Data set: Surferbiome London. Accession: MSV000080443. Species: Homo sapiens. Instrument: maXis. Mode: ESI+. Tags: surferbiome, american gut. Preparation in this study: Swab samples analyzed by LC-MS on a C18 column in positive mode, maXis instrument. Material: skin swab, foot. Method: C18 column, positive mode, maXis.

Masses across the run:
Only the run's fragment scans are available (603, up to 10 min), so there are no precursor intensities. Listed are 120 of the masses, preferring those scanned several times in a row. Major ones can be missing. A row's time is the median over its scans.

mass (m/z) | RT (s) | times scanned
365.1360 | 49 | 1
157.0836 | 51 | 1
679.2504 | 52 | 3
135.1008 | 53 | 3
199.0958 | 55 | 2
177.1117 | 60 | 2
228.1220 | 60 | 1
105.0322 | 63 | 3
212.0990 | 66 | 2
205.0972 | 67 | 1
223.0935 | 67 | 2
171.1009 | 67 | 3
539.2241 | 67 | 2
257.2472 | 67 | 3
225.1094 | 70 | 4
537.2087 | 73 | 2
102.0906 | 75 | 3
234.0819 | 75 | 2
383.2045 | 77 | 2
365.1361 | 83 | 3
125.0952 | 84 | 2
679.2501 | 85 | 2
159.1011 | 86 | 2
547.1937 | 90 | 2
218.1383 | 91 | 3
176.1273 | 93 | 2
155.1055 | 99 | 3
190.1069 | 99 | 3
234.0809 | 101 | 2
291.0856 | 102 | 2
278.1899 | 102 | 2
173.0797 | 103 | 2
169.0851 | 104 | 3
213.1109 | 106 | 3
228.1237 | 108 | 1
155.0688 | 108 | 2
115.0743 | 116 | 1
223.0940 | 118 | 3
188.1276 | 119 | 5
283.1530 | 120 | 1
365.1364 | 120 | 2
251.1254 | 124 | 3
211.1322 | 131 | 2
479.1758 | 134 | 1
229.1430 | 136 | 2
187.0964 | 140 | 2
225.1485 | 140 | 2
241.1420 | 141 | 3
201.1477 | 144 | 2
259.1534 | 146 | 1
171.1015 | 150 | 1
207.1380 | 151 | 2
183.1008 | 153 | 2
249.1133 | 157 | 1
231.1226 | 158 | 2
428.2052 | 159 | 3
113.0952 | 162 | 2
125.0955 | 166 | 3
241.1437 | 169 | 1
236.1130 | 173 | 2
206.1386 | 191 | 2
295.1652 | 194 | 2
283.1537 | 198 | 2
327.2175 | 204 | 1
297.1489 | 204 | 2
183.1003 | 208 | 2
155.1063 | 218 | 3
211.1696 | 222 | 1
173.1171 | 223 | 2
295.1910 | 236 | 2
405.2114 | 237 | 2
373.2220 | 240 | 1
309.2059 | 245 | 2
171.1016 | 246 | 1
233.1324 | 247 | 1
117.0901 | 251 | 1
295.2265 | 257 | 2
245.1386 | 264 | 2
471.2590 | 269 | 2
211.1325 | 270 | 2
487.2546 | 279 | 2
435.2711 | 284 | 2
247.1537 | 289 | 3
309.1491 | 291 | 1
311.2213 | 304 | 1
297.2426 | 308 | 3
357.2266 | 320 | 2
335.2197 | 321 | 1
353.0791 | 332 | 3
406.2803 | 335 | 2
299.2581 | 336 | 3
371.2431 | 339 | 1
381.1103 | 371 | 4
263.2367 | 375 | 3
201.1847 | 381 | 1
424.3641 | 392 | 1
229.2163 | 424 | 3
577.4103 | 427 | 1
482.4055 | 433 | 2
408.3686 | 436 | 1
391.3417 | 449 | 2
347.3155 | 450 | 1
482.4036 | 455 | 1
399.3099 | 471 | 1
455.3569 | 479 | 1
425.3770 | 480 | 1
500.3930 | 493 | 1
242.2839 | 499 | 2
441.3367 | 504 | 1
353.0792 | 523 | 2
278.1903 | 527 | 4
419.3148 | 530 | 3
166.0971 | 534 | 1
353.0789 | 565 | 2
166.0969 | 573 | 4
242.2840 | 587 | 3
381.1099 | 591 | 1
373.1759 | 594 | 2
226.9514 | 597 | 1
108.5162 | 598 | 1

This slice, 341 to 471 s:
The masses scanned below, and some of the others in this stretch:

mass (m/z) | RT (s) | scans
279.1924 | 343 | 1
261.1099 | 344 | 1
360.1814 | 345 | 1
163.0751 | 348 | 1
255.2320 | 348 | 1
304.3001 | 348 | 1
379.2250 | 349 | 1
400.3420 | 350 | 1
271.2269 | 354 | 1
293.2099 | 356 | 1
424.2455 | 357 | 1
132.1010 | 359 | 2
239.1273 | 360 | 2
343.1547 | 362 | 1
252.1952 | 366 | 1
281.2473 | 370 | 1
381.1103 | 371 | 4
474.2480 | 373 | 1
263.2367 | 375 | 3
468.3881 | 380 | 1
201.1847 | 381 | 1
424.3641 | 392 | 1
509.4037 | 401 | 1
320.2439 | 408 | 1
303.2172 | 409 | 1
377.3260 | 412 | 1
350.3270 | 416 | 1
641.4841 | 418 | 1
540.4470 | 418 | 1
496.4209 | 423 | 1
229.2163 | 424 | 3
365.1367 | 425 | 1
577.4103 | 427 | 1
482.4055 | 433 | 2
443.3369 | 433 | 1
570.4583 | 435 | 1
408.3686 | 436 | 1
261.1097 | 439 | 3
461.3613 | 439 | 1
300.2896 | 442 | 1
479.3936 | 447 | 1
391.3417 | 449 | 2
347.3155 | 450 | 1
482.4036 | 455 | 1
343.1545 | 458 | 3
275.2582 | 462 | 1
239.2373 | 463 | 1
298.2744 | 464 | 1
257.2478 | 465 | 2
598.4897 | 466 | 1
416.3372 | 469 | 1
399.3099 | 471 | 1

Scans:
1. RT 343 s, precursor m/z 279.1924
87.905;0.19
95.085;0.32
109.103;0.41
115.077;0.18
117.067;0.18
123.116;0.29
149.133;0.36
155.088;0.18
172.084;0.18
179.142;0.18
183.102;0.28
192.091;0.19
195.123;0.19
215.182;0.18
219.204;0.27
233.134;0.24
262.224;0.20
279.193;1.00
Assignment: Composition C15H28NaO3+; not identified further. This ion alone may not settle the call. Some main peaks are unassigned, so the spectrum may be mixed.

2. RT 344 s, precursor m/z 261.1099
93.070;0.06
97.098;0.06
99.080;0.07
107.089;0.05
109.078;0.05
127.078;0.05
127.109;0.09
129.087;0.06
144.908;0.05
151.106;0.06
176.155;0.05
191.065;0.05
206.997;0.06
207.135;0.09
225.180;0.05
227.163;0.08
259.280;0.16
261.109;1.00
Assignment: Ion formula probably C13H18NaO4+. This ion alone may not settle the call.

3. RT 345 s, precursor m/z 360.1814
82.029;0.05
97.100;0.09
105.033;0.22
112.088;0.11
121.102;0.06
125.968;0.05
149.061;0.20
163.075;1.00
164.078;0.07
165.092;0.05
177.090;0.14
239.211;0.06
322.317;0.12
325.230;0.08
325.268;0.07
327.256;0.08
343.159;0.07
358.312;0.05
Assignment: Ion formula probably C20H26NO5+. Confidence 0.81.
Fragment ions:
- 177.090 = C11H13O2+
- 163.075 = C10H11O2+
- 121.102 = C9H13+
- 105.033 = C7H5O+
- 97.100 = C7H13+
- 82.029 = C4H4NO+

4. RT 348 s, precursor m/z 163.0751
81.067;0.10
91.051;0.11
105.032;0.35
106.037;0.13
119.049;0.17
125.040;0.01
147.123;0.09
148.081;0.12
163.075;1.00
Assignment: Composition C10H11O2+; not identified further. This scan alone may not settle the call.

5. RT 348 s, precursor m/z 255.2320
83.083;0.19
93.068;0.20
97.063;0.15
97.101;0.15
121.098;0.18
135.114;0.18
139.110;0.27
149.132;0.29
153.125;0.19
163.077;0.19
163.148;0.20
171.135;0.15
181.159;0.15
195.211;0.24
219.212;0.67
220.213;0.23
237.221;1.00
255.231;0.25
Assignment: Composition C16H31O2+; not identified further. Some main peaks are unassigned, so the spectrum may be mixed.

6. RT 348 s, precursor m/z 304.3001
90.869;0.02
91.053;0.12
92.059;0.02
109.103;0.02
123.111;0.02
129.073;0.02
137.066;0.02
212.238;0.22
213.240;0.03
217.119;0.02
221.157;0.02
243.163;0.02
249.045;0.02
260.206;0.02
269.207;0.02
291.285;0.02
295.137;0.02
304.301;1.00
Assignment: Composition C21H38N+; not identified further.

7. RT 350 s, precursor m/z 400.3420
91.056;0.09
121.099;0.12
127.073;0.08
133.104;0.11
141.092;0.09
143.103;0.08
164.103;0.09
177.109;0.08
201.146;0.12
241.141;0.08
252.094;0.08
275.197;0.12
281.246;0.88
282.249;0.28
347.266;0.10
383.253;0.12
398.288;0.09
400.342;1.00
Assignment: Ion formula probably C23H46NO4+.

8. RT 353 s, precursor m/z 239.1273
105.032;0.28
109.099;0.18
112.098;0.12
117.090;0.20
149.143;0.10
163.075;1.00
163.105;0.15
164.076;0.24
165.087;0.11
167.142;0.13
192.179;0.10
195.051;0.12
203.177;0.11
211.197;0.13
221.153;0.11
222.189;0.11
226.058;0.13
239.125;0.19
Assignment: Ion C13H19O4+, likely [M+H]+ of C13H18O4; structure open.

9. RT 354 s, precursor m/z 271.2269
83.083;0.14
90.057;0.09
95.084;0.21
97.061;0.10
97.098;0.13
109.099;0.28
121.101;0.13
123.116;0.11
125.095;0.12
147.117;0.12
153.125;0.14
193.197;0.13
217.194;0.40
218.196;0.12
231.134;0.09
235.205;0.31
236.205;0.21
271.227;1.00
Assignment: Composition C16H31O3+; not identified further.

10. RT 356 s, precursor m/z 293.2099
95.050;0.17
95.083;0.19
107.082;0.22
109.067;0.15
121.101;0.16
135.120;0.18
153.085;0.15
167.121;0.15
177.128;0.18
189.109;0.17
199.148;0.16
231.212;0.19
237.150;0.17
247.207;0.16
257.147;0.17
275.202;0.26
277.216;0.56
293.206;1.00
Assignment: By mass alone: 121.101 C9H13+.

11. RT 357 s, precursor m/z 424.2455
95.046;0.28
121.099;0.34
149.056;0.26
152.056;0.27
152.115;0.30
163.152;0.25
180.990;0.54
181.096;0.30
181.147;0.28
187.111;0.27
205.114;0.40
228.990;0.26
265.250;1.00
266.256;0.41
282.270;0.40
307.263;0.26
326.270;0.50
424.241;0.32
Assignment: Ion formula probably C19H39NO7P+. This scan alone may not settle the call.

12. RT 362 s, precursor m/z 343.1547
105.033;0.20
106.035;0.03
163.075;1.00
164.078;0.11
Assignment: [M+H]+ of C20H22O5; probably Di(propylene glycol) dibenzoate, CC(COCC(C)OC(=O)c1ccccc1)OC(=O)c1ccccc1 or a near isomer. Confidence 0.84. Likely class: Benzene and substituted derivatives.
Structure candidates for C20H22O5 [M+H]+, most likely first:
- 0.43 Di(propylene glycol) dibenzoate, CC(COCC(C)OC(=O)c1ccccc1)OC(=O)c1ccccc1
- 0.11 2-(2-benzoyloxypropoxy)propyl benzoate, CC(COC(=O)c1ccccc1)OCC(C)OC(=O)c1ccccc1
- 0.10 3-(3-benzoyloxypropoxy)propyl benzoate, O=C(OCCCOCCCOC(=O)c1ccccc1)c1ccccc1
- 0.09 2-(1-benzoyloxypropan-2-yloxy)propyl benzoate, CC(COC(=O)c1ccccc1)OC(C)COC(=O)c1ccccc1
- 0.27 something else
Fragment ions:
- 163.075 = C10H11O2+
- 105.033 = C7H5O+

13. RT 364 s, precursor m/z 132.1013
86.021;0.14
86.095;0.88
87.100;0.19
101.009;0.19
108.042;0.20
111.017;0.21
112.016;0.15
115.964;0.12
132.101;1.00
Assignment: Composition C6H14NO2+; not identified further. This scan alone may not settle the call.

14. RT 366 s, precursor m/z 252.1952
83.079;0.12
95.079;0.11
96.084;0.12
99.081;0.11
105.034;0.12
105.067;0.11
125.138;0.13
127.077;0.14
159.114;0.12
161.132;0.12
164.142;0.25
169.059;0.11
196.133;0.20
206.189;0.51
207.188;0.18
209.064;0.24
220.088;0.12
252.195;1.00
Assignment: Ion formula probably C15H26NO2+.

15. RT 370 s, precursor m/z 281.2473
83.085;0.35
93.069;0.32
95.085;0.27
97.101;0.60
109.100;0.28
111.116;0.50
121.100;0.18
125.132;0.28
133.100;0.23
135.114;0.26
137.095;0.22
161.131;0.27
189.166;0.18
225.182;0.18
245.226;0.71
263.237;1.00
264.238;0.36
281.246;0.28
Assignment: Ion C18H33O2+, likely [M+H]+ of C18H32O2; structure open. Confidence 0.81. Likely class: Fatty Acyls.
Fragment ions:
- 281.246 = C18H33O2+ precursor
- 263.237 = C18H31O+ loss of H2O
- 245.226 = C18H29+ loss of 2 H2O
- 137.095 = C9H13O+
- 133.100 = C10H13+
- 125.132 = C9H17+
- 121.100 = C9H13+
- 111.116 = C8H15+
- 109.100 = C8H13+
- 97.101 = C7H13+
- 95.085 = C7H11+
- 93.069 = C7H9+
- 83.085 = C6H11+

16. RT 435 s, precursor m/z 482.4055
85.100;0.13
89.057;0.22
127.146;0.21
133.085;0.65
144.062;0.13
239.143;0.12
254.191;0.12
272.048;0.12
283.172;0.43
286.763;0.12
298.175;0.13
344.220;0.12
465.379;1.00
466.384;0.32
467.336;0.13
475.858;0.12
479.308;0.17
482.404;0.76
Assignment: Ion formula probably C25H56NO7+. This scan alone may not settle the call.

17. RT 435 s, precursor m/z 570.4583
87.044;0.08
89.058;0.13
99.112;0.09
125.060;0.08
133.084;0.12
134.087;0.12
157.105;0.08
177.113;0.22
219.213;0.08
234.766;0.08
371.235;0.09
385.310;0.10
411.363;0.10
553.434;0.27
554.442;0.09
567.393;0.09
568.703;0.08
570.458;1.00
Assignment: Ion formula probably C29H64NO9+. The call may need more than this one scan.

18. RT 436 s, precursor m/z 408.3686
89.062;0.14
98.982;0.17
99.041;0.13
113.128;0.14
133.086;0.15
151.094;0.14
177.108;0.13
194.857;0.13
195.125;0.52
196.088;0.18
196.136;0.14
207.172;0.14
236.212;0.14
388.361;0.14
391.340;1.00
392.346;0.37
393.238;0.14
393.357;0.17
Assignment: Ion C22H50NO5+, likely [M+NH4]+ of C22H46O5; structure open. Some main peaks are unassigned, so the spectrum may be mixed.

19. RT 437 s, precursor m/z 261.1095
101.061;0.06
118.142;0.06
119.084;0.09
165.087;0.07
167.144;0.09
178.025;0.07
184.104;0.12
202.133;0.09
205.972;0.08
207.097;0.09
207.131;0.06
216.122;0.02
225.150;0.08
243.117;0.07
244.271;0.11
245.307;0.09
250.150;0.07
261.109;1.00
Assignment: Composition C13H18NaO4+; not identified further. This ion alone may not settle the call.

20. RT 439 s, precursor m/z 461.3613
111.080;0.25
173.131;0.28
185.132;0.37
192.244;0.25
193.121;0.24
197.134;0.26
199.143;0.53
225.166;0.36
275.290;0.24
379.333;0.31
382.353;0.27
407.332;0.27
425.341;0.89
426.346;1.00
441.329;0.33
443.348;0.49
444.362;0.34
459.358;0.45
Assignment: Ion formula probably C29H49O4+.

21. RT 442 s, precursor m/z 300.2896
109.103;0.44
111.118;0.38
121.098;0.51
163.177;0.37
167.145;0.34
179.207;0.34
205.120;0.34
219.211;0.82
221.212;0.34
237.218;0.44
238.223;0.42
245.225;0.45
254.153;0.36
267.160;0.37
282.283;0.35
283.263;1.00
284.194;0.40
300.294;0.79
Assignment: Precursor loses NH3 to 283.263.

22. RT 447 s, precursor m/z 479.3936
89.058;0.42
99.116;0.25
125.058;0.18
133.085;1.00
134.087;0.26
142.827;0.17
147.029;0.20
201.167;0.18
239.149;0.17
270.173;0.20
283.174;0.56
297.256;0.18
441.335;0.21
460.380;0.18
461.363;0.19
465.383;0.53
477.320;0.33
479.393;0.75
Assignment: Ion formula probably C26H55O7+. Some main peaks are unassigned, so the spectrum may be mixed.

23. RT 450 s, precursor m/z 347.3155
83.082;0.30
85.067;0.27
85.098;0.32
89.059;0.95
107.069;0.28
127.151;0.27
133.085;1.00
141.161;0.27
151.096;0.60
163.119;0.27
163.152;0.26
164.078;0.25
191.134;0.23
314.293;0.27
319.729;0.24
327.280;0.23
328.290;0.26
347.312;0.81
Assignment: Ion C20H43O4+, likely [M+H]+ of C20H42O4; structure open. Some main peaks are unassigned, so the spectrum may be mixed.

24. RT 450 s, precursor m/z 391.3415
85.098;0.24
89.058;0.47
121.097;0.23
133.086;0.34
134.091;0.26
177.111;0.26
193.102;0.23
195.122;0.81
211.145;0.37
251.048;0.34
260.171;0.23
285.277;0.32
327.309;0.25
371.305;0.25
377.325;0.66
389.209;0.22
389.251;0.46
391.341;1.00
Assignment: Ion formula probably C22H47O5+. Some main peaks are unassigned, so the spectrum may be mixed.

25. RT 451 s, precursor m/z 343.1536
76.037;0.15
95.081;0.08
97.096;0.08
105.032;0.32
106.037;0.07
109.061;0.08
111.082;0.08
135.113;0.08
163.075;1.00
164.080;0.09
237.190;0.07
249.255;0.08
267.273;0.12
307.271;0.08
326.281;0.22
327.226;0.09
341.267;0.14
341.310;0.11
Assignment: [M+H]+ of C20H22O5; probably Di(propylene glycol) dibenzoate, CC(COCC(C)OC(=O)c1ccccc1)OC(=O)c1ccccc1 or a near isomer. Some main peaks are unassigned, so the spectrum may be mixed.

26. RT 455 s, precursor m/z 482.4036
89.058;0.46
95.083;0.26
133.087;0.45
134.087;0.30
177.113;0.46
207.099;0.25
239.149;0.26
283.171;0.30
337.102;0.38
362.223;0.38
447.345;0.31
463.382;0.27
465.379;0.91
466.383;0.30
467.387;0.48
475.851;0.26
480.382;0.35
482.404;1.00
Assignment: Ion formula probably C25H56NO7+. The call may need more than this one scan. Some main peaks are unassigned, so the spectrum may be mixed.

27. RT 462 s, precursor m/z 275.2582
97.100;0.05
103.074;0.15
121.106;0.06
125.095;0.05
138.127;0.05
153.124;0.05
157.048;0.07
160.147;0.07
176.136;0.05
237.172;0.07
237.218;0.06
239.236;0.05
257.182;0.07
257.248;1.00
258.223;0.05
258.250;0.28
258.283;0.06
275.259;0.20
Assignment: Ion C16H35O3+, likely [M+H]+ of C16H34O3; structure open. Confidence 0.80.
Fragment ions:
- 275.259 = C16H35O3+ precursor
- 257.248 = C16H33O2+ loss of H2O
- 239.236 = C16H31O+ loss of 2 H2O
- 125.095 = C8H13O+
- 97.100 = C7H13+

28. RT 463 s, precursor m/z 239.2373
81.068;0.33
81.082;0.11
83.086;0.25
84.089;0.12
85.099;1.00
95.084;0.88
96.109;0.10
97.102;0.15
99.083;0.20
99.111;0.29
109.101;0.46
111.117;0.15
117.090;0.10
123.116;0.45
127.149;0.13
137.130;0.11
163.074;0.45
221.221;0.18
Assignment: Composition C16H31O+; not identified further. This scan alone may not settle the call. Some main peaks are unassigned, so the spectrum may be mixed.

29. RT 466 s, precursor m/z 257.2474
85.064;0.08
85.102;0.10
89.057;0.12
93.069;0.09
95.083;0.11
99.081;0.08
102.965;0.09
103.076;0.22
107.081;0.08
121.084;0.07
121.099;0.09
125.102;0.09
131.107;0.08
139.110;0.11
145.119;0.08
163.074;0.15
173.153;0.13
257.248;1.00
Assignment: Composition C16H33O2+; not identified further.

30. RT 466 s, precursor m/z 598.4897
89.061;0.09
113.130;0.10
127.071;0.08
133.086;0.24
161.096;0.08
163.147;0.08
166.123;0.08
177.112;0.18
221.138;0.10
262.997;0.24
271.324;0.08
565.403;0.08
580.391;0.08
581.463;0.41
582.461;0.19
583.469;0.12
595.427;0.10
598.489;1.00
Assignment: Ion formula probably C31H68NO9+.

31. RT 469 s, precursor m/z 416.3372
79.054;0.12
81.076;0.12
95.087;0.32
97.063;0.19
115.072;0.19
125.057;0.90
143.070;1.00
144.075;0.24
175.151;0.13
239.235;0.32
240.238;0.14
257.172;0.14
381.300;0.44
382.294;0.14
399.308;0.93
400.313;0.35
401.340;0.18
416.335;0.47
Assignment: Ion formula probably C23H46NO5+. This scan alone may not settle the call.

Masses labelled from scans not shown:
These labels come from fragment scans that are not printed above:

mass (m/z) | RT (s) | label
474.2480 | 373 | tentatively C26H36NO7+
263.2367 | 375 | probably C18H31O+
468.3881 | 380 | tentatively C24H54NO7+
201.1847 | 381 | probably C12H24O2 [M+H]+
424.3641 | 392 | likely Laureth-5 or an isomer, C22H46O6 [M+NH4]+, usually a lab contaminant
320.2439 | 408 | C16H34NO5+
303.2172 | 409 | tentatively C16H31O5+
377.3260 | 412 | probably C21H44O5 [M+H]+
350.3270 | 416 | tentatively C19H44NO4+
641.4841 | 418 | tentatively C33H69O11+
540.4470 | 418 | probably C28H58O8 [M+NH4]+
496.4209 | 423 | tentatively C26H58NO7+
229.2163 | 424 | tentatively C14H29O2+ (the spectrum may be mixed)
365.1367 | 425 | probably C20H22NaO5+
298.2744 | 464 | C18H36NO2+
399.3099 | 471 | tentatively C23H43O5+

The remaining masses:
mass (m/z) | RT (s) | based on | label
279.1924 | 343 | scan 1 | probably C15H28NaO3+ (the spectrum may be mixed)
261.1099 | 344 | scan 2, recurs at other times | tentatively C13H18NaO4+ (perhaps background, or a peak's tail)
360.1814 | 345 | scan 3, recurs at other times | tentatively C20H26NO5+ (perhaps background, or a peak's tail)
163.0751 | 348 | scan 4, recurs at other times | probably C10H11O2+ (perhaps background, or a peak's tail)
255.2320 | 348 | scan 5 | probably C16H31O2+ (the spectrum may be mixed)
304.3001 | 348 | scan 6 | probably C21H38N+
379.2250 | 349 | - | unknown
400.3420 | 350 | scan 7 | tentatively C23H46NO4+
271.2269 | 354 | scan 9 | probably C16H31O3+
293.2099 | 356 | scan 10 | unknown
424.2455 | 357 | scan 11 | tentatively C19H39NO7P+
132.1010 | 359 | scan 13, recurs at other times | probably C6H14NO2+ (perhaps background, or a peak's tail)
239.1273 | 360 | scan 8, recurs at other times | probably C13H18O4 [M+H]+ (perhaps background, or a peak's tail)
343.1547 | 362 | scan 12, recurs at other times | likely Di(propylene glycol) dibenzoate or an isomer, C20H22O5 [M+H]+, usually a lab contaminant (perhaps background, or a peak's tail)
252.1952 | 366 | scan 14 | tentatively C15H26NO2+
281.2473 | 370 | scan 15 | probably C18H32O2 [M+H]+
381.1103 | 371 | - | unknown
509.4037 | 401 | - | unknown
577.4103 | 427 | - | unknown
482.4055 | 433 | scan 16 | tentatively C25H56NO7+
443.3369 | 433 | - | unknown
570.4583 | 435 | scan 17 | tentatively C29H64NO9+
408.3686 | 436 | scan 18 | probably C22H46O5 [M+NH4]+ (the spectrum may be mixed)
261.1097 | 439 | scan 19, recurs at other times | probably C13H18NaO4+ (perhaps background, or a peak's tail)
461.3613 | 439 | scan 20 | tentatively C29H49O4+
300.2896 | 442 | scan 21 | unknown
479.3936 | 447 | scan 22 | tentatively C26H55O7+ (the spectrum may be mixed)
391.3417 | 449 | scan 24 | tentatively C22H47O5+ (the spectrum may be mixed)
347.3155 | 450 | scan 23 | probably C20H42O4 [M+H]+ (the spectrum may be mixed)
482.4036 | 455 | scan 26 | tentatively C25H56NO7+ (the spectrum may be mixed)
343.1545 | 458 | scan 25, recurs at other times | likely Di(propylene glycol) dibenzoate or an isomer, C20H22O5 [M+H]+ (the spectrum may be mixed), usually a lab contaminant (perhaps background, or a peak's tail)
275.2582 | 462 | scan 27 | probably C16H34O3 [M+H]+
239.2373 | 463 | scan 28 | probably C16H31O+ (the spectrum may be mixed)
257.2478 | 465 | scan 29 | probably C16H33O2+
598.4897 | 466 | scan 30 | tentatively C31H68NO9+
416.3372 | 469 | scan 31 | tentatively C23H46NO5+